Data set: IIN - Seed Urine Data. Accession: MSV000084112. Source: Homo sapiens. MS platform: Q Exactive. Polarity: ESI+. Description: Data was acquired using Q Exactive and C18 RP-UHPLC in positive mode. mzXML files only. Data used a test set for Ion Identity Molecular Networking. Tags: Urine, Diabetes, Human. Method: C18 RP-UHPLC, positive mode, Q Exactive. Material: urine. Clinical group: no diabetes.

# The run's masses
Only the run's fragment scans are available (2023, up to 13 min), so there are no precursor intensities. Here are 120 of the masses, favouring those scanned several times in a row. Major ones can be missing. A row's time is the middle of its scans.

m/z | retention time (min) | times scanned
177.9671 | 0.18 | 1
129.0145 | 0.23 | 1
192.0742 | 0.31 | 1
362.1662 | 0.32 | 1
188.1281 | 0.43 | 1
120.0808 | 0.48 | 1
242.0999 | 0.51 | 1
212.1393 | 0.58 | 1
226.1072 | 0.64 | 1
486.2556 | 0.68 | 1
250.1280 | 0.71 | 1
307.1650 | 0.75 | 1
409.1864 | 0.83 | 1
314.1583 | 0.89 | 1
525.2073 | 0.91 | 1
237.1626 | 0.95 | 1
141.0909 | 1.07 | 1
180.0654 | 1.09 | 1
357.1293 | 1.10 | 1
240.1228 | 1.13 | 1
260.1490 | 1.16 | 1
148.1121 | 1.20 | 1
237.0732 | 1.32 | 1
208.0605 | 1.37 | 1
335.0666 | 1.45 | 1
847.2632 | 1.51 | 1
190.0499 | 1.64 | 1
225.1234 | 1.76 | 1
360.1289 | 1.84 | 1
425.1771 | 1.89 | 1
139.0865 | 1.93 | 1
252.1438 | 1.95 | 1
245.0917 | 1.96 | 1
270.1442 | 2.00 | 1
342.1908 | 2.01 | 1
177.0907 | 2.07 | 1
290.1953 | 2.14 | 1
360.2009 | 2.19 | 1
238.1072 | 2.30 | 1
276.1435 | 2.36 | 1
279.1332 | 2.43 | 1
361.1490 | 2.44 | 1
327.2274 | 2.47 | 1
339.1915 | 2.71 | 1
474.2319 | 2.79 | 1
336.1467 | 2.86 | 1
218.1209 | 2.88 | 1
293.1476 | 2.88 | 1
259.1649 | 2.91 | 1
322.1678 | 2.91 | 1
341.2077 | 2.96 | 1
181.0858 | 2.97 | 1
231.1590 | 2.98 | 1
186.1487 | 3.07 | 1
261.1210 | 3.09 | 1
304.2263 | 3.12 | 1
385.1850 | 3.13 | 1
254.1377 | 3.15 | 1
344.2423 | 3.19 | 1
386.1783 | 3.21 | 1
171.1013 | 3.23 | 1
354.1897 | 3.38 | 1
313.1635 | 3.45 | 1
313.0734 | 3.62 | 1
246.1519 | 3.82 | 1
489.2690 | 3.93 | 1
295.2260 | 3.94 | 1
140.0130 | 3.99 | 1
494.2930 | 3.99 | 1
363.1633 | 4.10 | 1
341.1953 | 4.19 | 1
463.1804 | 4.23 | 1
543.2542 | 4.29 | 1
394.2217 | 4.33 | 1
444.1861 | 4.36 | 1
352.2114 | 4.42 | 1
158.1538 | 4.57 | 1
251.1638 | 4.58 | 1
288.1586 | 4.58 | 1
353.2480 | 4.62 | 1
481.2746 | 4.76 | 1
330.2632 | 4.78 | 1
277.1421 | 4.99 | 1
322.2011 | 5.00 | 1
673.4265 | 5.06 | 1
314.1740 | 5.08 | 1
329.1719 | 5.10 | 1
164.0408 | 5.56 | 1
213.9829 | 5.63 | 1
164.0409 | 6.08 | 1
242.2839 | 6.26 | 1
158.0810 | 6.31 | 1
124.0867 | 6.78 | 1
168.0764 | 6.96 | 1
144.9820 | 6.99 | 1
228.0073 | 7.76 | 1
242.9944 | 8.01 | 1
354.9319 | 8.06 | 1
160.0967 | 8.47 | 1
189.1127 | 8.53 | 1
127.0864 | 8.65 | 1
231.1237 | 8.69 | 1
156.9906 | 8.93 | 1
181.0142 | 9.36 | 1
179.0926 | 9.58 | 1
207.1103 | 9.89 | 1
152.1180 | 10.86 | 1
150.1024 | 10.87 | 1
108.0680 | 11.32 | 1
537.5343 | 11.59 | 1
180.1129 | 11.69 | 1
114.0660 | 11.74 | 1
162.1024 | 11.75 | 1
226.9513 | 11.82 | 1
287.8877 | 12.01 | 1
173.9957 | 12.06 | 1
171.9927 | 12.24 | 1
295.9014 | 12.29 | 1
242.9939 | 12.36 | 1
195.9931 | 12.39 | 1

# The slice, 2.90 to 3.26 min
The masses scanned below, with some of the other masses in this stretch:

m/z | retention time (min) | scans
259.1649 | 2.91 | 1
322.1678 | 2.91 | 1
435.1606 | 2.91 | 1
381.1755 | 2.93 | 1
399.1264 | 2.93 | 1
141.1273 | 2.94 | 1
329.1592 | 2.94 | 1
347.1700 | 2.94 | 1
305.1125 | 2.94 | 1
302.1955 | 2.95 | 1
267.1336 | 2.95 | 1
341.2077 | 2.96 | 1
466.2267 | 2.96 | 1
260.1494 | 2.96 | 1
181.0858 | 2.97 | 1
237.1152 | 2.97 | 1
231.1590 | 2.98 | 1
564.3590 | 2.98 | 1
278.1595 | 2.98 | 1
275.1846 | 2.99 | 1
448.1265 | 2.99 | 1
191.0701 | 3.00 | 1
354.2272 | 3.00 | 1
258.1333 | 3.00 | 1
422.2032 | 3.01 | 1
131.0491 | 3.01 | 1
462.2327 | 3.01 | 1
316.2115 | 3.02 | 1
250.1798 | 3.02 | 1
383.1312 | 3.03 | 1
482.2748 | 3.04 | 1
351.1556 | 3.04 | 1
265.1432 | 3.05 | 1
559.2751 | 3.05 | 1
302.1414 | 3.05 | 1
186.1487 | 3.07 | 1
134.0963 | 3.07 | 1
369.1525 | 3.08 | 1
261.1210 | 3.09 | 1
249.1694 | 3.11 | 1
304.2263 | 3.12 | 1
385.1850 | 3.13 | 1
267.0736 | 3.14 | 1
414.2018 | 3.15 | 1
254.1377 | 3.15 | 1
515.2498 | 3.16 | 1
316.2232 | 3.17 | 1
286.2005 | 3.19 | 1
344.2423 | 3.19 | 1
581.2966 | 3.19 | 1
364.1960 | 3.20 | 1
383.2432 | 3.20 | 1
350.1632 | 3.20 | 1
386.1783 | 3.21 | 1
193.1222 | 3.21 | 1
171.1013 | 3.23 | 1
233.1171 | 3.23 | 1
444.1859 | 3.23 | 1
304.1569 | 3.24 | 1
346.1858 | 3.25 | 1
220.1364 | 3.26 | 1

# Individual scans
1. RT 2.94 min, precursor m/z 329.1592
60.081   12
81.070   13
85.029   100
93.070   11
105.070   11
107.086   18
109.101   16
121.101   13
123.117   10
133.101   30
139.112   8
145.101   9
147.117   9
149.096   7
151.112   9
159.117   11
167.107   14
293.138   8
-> Ion formula C16H25O7+; adduct and structure open.
Annotated peaks:
m/z 81.070 C6H9+
m/z 85.029 C4H5O2+
m/z 93.070 C7H9+
m/z 105.070 C8H9+
m/z 107.086 C8H11+
m/z 109.101 C8H13+
m/z 121.101 C9H13+
m/z 123.117 C9H15+
m/z 133.101 C10H13+
m/z 139.112 C9H15O+
m/z 145.101 C11H13+
m/z 147.117 C11H15+
m/z 149.096 C10H13O+
m/z 151.112 C10H15O+
m/z 159.117 C12H15+
m/z 167.107 C10H15O2+
m/z 293.138 C16H21O5+

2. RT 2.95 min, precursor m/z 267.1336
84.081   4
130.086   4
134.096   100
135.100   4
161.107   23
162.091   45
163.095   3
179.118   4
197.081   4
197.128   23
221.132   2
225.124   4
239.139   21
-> Ion C13H19N2O4+, likely [M+H]+ of C13H18N2O4; structure open. Class: Carboxylic acids and derivatives.
Annotated peaks:
m/z 134.096 C9H12N+
m/z 161.107 C10H13N2+
m/z 162.091 C10H12NO+
m/z 197.128 C10H17N2O2+
m/z 225.124 C11H17N2O3+
m/z 239.139 C12H19N2O3+
Chance of each structure for C13H18N2O4 [M+H]+:
CC(=O)NC(CCCCn1cccc1C=O)C(=O)O (in silico) (0.19)
not listed (0.81)

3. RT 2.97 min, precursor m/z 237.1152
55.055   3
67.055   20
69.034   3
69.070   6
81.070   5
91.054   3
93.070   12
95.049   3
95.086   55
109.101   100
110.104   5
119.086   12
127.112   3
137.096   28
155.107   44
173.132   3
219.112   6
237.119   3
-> Ion C10H21O4S+, likely [M+H]+ of C10H20O4S; structure open. Class: Hydroxy acids and derivatives.
Annotated peaks:
m/z 67.055 C5H7+
m/z 69.070 C5H9+
m/z 81.070 C6H9+
m/z 93.070 C7H9+
m/z 95.086 C7H11+
m/z 109.101 C8H13+
m/z 119.086 C9H11+
m/z 137.096 C9H13O+
m/z 155.107 C9H15O2+
Chance of each structure for C10H20O4S [M+H]+:
C[S+]([O-])CCCCCCC(O)CC(=O)O (in silico) (0.07)
C[S+]([O-])CCCCCC(O)CCC(=O)O (in silico) (0.04)
not listed (0.89)

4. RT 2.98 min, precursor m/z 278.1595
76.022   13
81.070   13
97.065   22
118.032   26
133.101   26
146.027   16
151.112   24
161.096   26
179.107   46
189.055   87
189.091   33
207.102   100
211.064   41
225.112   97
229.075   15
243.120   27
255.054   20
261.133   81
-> Ion C12H24NO6+, likely [M+NH4]+ of C12H20O6; structure open.
Annotated peaks:
m/z 81.070 C6H9+
m/z 97.065 C6H9O+
m/z 133.101 C10H13+
m/z 151.112 C10H15O+
m/z 161.096 C11H13O+
m/z 179.107 C11H15O2+
m/z 189.091 C12H13O2+
m/z 207.102 C12H15O3+
m/z 225.112 C12H17O4+
m/z 261.133 C12H21O6+

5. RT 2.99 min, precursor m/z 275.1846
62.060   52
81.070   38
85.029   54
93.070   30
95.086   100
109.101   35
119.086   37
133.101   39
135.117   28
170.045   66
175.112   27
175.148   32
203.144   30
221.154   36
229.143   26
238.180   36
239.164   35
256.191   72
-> Tentative composition C14H27O5+.
Annotated peaks:
m/z 81.070 C6H9+
m/z 85.029 C4H5O2+
m/z 93.070 C7H9+
m/z 95.086 C7H11+
m/z 109.101 C8H13+
m/z 119.086 C9H11+
m/z 133.101 C10H13+
m/z 135.117 C10H15+
m/z 175.112 C12H15O+
m/z 175.148 C13H19+
m/z 203.144 C14H19O+
m/z 221.154 C14H21O2+
m/z 229.143 C12H21O4+
m/z 239.164 C14H23O3+

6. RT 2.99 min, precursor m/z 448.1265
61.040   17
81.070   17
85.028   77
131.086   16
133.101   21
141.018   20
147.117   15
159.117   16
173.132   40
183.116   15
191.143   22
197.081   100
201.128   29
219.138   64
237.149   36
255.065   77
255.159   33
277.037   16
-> Small ions: 173.132 C13H17+, 159.117 C12H15+, 147.117 C11H15+, 133.101 C10H13+, 131.086 C10H11+, 85.028 C4H5O2+, 81.070 C6H9+. Candidate ion formulas, none certain: C18H26NO10S+ 0.36. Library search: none.

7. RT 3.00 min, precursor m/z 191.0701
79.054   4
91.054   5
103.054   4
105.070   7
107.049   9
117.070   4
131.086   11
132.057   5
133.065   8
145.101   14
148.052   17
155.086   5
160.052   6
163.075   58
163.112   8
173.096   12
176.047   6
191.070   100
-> Ion formula C11H11O3+; adduct and structure open.
Annotated peaks:
m/z 79.054 C6H7+
m/z 91.054 C7H7+
m/z 103.054 C8H7+
m/z 105.070 C8H9+
m/z 107.049 C7H7O+
m/z 117.070 C9H9+
m/z 133.065 C9H9O+
m/z 148.052 C9H8O2+•
m/z 160.052 C10H8O2+•
m/z 163.075 C10H11O2+
m/z 176.047 C10H8O3+•
m/z 191.070 C11H11O3+ precursor

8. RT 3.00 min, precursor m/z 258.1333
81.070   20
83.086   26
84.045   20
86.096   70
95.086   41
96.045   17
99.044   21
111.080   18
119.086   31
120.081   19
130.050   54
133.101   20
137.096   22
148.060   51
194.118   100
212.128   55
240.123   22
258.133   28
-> Ion C12H20NO5+, likely [M+H]+ of C12H19NO5; structure open. Class: Carboxylic acids and derivatives.
Annotated peaks:
m/z 81.070 C6H9+
m/z 83.086 C6H11+
m/z 84.045 C4H6NO+
m/z 86.096 C5H12N+
m/z 95.086 C7H11+
m/z 96.045 C5H6NO+
m/z 99.044 C5H7O2+
m/z 111.080 C7H11O+
m/z 119.086 C9H11+
m/z 120.081 C8H10N+
m/z 130.050 C5H8NO3+
m/z 133.101 C10H13+
m/z 137.096 C9H13O+
m/z 148.060 C5H10NO4+
m/z 194.118 C11H16NO2+
m/z 212.128 C11H18NO3+
m/z 240.123 C12H18NO4+
m/z 258.133 C12H20NO5+ precursor
Chance of each structure for C12H19NO5 [M+H]+:
2-[[(E)-hept-2-enoyl]amino]pentanedioic acid, CCCCC=CC(=O)NC(CCC(=O)O)C(=O)O (0.18)
CCC(C)C(NC(=O)CC=CCC(=O)O)C(=O)O (in silico) (0.03)
not listed (0.79)

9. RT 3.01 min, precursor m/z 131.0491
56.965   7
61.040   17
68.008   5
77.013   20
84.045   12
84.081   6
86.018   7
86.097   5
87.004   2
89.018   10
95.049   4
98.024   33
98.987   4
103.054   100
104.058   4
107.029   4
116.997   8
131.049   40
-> Ion formula C9H7O+; adduct and structure open.
Annotated peaks:
m/z 103.054 C8H7+
m/z 131.049 C9H7O+ precursor
Chance of each structure:
Indenone, O=C1C=Cc2ccccc21 as [M+H]+ (0.05)
Cinnamic acid, O=C(O)C=Cc1ccccc1 as [M+H-H2O]+ (0.05)
not listed (0.90)

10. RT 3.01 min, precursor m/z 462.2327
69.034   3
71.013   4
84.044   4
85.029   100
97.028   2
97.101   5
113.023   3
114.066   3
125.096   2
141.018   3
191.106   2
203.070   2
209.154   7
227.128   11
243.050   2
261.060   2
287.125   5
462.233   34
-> Tentative composition C21H36NO10+.
Annotated peaks:
m/z 84.044 C4H6NO+
m/z 85.029 C4H5O2+
m/z 97.101 C7H13+
m/z 209.154 C13H21O2+
m/z 227.128 C12H19O4+
m/z 462.233 C21H36NO10+ precursor

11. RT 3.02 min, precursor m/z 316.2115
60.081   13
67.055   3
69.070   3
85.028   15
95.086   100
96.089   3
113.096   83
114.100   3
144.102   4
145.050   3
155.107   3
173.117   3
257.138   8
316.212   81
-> Ion C16H30NO5+, likely [M+H]+ of C16H29NO5; structure open.
Annotated peaks:
m/z 60.081 C3H10N+
m/z 85.028 C4H5O2+
m/z 95.086 C7H11+
m/z 113.096 C7H13O+
m/z 144.102 C7H14NO2+
m/z 257.138 C13H21O5+
m/z 316.212 C16H30NO5+ precursor

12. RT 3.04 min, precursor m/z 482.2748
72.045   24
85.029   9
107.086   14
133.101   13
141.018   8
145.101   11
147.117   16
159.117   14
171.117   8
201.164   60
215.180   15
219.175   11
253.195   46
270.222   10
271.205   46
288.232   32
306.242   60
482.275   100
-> Ion formula C25H40NO8+; adduct and structure open. Class: Steroids and steroid derivatives.
Annotated peaks:
m/z 72.045 C3H6NO+
m/z 85.029 C4H5O2+
m/z 107.086 C8H11+
m/z 133.101 C10H13+
m/z 141.018 C6H5O4+
m/z 145.101 C11H13+
m/z 147.117 C11H15+
m/z 159.117 C12H15+
m/z 171.117 C13H15+
m/z 201.164 C15H21+
m/z 215.180 C16H23+
m/z 219.175 C15H23O+
m/z 253.195 C19H25+
m/z 270.222 C19H28N+
m/z 271.205 C19H27O+
m/z 288.232 C19H30NO+
m/z 306.242 C19H32NO2+
m/z 482.275 C25H40NO8+ precursor

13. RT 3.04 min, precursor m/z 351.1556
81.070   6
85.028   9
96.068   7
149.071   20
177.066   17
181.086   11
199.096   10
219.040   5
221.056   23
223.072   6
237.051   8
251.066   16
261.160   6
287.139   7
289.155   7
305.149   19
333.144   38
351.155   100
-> Ion formula C17H23N2O6+; adduct and structure open.
Annotated peaks:
m/z 81.070 C6H9+
m/z 85.028 C4H5O2+
m/z 149.071 C8H9N2O+
m/z 177.066 C9H9N2O2+
m/z 181.086 C10H13O3+
m/z 199.096 C10H15O4+
m/z 219.040 C10H7N2O4+
m/z 221.056 C10H9N2O4+
m/z 223.072 C10H11N2O4+
m/z 237.051 C10H9N2O5+
m/z 251.066 C11H11N2O5+
m/z 261.160 C15H21N2O2+
m/z 287.139 C16H19N2O3+
m/z 289.155 C16H21N2O3+
m/z 305.149 C16H21N2O4+
m/z 333.144 C17H21N2O5+
m/z 351.155 C17H23N2O6+ precursor

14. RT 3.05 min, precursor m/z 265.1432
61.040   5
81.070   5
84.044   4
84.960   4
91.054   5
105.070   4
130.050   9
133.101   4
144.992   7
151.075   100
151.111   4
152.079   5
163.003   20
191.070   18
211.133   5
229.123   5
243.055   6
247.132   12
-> [M+H]+ of C15H20O4; a weak lead is Gamma-CEHC, Cc1c(O)cc2c(c1C)OC(C)(CCC(=O)O)CC2 or something close to it.
Annotated peaks:
m/z 81.070 C6H9+
m/z 91.054 C7H7+
m/z 105.070 C8H9+
m/z 133.101 C10H13+
m/z 151.075 C9H11O2+
m/z 151.111 C10H15O+
m/z 191.070 C11H11O3+
m/z 211.133 C12H19O3+
m/z 229.123 C15H17O2+
m/z 247.132 C15H19O3+
Chance of each structure for C15H20O4 [M+H]+:
Gamma-CEHC, Cc1c(O)cc2c(c1C)OC(C)(CCC(=O)O)CC2 (0.29)
Cc1cc(O)c(C)c2c1OC(C)(CCC(=O)O)CC2 (0.12)
not listed (0.59)

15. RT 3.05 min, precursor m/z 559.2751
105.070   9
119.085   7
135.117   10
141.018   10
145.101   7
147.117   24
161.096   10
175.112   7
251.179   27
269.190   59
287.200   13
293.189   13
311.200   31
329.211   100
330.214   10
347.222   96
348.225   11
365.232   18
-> Ion C27H43O12+, likely [M+H]+ of C27H42O12; structure open. Class: Steroids and steroid derivatives.
Annotated peaks:
m/z 105.070 C8H9+
m/z 119.085 C9H11+
m/z 135.117 C10H15+
m/z 141.018 C6H5O4+
m/z 145.101 C11H13+
m/z 147.117 C11H15+
m/z 161.096 C11H13O+
m/z 175.112 C12H15O+
m/z 251.179 C19H23+
m/z 269.190 C19H25O+
m/z 287.200 C19H27O2+
m/z 293.189 C21H25O+
m/z 329.211 C21H29O3+
m/z 347.222 C21H31O4+
m/z 365.232 C21H33O5+

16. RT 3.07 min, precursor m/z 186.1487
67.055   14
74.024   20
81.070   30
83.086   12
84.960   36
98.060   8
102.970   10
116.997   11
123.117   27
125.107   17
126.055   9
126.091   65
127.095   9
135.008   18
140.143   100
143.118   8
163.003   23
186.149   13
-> Ion C10H20NO2+, likely [M+H]+ of C10H19NO2; structure open. Class: Carboxylic acids and derivatives.
Annotated peaks:
m/z 67.055 C5H7+
m/z 74.024 C2H4NO2+
m/z 81.070 C6H9+
m/z 83.086 C6H11+
m/z 98.060 C5H8NO+
m/z 123.117 C9H15+
m/z 126.091 C7H12NO+
m/z 140.143 C9H18N+
m/z 186.149 C10H20NO2+ precursor

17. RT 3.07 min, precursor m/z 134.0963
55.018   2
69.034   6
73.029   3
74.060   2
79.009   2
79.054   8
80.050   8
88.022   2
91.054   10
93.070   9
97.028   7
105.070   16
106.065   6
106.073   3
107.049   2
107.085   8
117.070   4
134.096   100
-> Ion formula C9H12N+; adduct and structure open.
Annotated peaks:
m/z 79.054 C6H7+
m/z 80.050 C5H6N+
m/z 91.054 C7H7+
m/z 93.070 C7H9+
m/z 105.070 C8H9+
m/z 106.065 C7H8N+
m/z 107.085 C8H11+
m/z 117.070 C9H9+
m/z 134.096 C9H12N+ precursor

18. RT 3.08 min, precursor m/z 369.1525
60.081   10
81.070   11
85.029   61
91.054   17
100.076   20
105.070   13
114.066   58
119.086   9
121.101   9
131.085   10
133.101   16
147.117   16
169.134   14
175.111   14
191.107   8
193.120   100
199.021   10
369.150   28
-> Ion C16H26NaO8+, likely [M+Na]+ of C16H26O8; structure open.
Annotated peaks:
m/z 81.070 C6H9+
m/z 85.029 C4H5O2+
m/z 91.054 C7H7+
m/z 105.070 C8H9+
m/z 119.086 C9H11+
m/z 121.101 C9H13+
m/z 131.085 C10H11+
m/z 133.101 C10H13+
m/z 147.117 C11H15+
m/z 175.111 C12H15O+
m/z 191.107 C12H15O2+
m/z 193.120 C10H18NaO2+
m/z 199.021 C6H8NaO6+
m/z 369.150 C16H26NaO8+ precursor

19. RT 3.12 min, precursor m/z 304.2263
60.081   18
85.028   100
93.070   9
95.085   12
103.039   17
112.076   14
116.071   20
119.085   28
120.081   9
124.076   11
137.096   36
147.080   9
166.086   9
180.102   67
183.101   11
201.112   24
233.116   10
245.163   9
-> Tentative composition C19H30NO2+.
Annotated peaks:
m/z 60.081 C3H10N+
m/z 85.028 C4H5O2+
m/z 93.070 C7H9+
m/z 95.085 C7H11+
m/z 112.076 C6H10NO+
m/z 116.071 C5H10NO2+
m/z 119.085 C9H11+
m/z 120.081 C8H10N+
m/z 124.076 C7H10NO+
m/z 137.096 C9H13O+
m/z 147.080 C10H11O+
m/z 166.086 C9H12NO2+
m/z 180.102 C10H14NO2+
Chance of each structure for C19H29NO2 [M+H]+:
CC12CCNC(=O)C=C1CCC1C2CCC2(C)C(O)CCC12 (0.14)
CN1C(=O)C=CC2(C)C3CCC4(C)C(O)CCC4C3CCC12 (0.07)
not listed (0.79)

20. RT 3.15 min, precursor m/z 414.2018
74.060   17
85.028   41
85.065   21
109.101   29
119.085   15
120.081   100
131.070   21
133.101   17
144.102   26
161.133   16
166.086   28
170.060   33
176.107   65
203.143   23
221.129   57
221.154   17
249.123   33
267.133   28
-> [M+H]+ of C22H27N3O5; a weak lead is Phe-Thr-Phe, CC(O)C(NC(=O)C(N)Cc1ccccc1)C(=O)NC(Cc1ccccc1)C(=O)O or something close to it. Class: Polypeptides.
Annotated peaks:
m/z 74.060 C3H8NO+
m/z 85.028 C4H5O2+
m/z 85.065 C5H9O+
m/z 109.101 C8H13+
m/z 119.085 C9H11+
m/z 120.081 C8H10N+
m/z 131.070 C6H11O3+
m/z 133.101 C10H13+
m/z 144.102 C7H14NO2+
m/z 161.133 C12H17+
m/z 166.086 C9H12NO2+
m/z 170.060 C11H8NO+
m/z 176.107 C11H14NO+
m/z 203.143 C14H19O+
m/z 221.129 C12H17N2O2+
m/z 221.154 C14H21O2+
m/z 249.123 C13H17N2O3+
m/z 267.133 C13H19N2O4+
Chance of each structure for C22H27N3O5 [M+H]+:
Phe-Thr-Phe, CC(O)C(NC(=O)C(N)Cc1ccccc1)C(=O)NC(Cc1ccccc1)C(=O)O (0.37)
Thr-Phe-Phe, CC(O)C(N)C(=O)NC(Cc1ccccc1)C(=O)NC(Cc1ccccc1)C(=O)O (0.06)
not listed (0.57)

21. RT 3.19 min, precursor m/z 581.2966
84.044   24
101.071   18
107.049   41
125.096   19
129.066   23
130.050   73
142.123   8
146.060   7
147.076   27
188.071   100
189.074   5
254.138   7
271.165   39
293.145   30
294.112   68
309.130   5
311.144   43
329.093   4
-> Small ions: 147.076 C5H11N2O3+, 142.123 C8H16NO+, 130.050 C5H8NO3+, 129.066 C5H9N2O2+, 107.049 C7H7O+, 101.071 C4H9N2O+, 84.044 C4H6NO+. Possible markers: 84.044 (glutamate or glutamine fragment). No formula scored well. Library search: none.

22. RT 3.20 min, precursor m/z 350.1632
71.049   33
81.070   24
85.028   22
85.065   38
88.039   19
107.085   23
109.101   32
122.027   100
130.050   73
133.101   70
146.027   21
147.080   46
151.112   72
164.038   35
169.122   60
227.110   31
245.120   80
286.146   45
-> Ion C15H28NO6S+, likely [M+H]+ of C15H27NO6S; structure open. Class: Carboxylic acids and derivatives.
Annotated peaks:
m/z 71.049 C4H7O+
m/z 81.070 C6H9+
m/z 85.028 C4H5O2+
m/z 85.065 C5H9O+
m/z 88.039 C3H6NO2+
m/z 107.085 C8H11+
m/z 109.101 C8H13+
m/z 122.027 C3H8NO2S+
m/z 130.050 C5H8NO3+
m/z 133.101 C10H13+
m/z 146.027 C5H8NO2S+
m/z 147.080 C10H11O+
m/z 151.112 C10H15O+
m/z 164.038 C5H10NO3S+
m/z 169.122 C10H17O2+
m/z 227.110 C12H19O2S+
m/z 245.120 C12H21O3S+
m/z 286.146 C14H24NO3S+

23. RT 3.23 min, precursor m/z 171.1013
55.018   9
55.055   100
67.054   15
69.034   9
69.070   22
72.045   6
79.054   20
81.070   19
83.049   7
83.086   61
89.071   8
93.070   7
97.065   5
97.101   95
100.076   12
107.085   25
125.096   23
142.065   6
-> Ion formula C9H15O3+; adduct and structure open.
Annotated peaks:
m/z 55.018 C3H3O+
m/z 55.055 C4H7+
m/z 67.054 C5H7+
m/z 69.034 C4H5O+
m/z 69.070 C5H9+
m/z 79.054 C6H7+
m/z 81.070 C6H9+
m/z 83.049 C5H7O+
m/z 83.086 C6H11+
m/z 93.070 C7H9+
m/z 97.065 C6H9O+
m/z 97.101 C7H13+
m/z 107.085 C8H11+
m/z 125.096 C8H13O+
Chance of each structure:
Azelaic acid, O=C(O)CCCCCCCC(=O)O as [M+H-H2O]+ (0.23)
3-pentan-3-yloxolane-2,5-dione, CCC(CC)C1CC(=O)OC1=O as [M+H]+ (0.04)
not listed (0.73)

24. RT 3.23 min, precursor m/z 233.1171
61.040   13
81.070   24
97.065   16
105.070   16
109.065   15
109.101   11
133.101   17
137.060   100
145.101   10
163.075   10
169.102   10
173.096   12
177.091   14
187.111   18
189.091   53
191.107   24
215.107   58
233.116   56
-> Ion formula C14H17O3+; adduct and structure open.
Annotated peaks:
m/z 81.070 C6H9+
m/z 97.065 C6H9O+
m/z 105.070 C8H9+
m/z 109.065 C7H9O+
m/z 109.101 C8H13+
m/z 133.101 C10H13+
m/z 137.060 C8H9O2+
m/z 145.101 C11H13+
m/z 163.075 C10H11O2+
m/z 169.102 C13H13+
m/z 173.096 C12H13O+
m/z 177.091 C11H13O2+
m/z 187.111 C13H15O+
m/z 189.091 C12H13O2+
m/z 191.107 C12H15O2+
m/z 215.107 C14H15O2+
m/z 233.116 C14H17O3+ precursor

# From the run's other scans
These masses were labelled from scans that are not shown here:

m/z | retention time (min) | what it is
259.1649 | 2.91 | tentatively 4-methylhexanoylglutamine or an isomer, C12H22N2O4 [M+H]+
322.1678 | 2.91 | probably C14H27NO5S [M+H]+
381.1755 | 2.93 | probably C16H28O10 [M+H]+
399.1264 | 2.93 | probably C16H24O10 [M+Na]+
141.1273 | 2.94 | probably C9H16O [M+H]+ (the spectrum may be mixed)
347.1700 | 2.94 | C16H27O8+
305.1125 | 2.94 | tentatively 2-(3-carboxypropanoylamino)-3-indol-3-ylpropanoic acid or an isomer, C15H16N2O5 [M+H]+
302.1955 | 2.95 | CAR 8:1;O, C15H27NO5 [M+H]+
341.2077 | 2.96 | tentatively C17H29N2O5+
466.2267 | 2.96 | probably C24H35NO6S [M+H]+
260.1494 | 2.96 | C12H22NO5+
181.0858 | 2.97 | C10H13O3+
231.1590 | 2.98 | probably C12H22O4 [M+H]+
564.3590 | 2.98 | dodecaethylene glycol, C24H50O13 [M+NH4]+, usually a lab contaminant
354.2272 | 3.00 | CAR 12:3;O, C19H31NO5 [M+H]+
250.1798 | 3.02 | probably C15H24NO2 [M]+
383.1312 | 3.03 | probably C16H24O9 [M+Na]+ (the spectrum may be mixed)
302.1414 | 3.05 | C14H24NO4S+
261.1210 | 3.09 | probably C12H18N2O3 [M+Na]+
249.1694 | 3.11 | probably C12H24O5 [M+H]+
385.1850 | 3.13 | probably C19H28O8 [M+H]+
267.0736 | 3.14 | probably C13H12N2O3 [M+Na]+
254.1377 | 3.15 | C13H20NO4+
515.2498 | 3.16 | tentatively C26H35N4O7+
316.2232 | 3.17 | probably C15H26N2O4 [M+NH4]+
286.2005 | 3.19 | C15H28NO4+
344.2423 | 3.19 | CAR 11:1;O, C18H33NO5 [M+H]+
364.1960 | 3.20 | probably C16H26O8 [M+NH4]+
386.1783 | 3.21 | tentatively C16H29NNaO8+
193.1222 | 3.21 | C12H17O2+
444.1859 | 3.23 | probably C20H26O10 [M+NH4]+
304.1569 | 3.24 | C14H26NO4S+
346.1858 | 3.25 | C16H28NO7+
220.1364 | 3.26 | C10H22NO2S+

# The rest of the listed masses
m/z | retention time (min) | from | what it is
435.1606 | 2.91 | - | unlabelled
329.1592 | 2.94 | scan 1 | C16H25O7+
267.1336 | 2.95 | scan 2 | probably C13H18N2O4 [M+H]+
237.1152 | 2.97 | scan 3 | probably C10H20O4S [M+H]+
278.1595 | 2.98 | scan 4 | probably C12H20O6 [M+NH4]+
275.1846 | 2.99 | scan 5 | tentatively C14H27O5+
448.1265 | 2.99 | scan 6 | unlabelled
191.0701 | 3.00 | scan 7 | C11H11O3+
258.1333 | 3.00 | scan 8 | probably C12H19NO5 [M+H]+
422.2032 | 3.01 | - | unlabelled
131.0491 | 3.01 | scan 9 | C9H7O+
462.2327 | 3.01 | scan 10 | tentatively C21H36NO10+
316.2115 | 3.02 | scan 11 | probably C16H29NO5 [M+H]+
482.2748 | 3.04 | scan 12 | C25H40NO8+
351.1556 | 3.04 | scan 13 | C17H23N2O6+
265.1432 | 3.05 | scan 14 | tentatively Gamma-CEHC or an isomer, C15H20O4 [M+H]+
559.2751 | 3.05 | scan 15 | probably C27H42O12 [M+H]+
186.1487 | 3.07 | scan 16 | probably C10H19NO2 [M+H]+
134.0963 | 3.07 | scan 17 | C9H12N+
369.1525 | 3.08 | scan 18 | probably C16H26O8 [M+Na]+
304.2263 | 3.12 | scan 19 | tentatively C19H30NO2+
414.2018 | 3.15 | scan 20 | tentatively Phe-Thr-Phe or an isomer, C22H27N3O5 [M+H]+
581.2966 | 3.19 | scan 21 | unlabelled
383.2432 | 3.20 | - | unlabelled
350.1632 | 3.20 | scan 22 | probably C15H27NO6S [M+H]+
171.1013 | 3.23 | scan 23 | C9H15O3+
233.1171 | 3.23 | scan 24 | C14H17O3+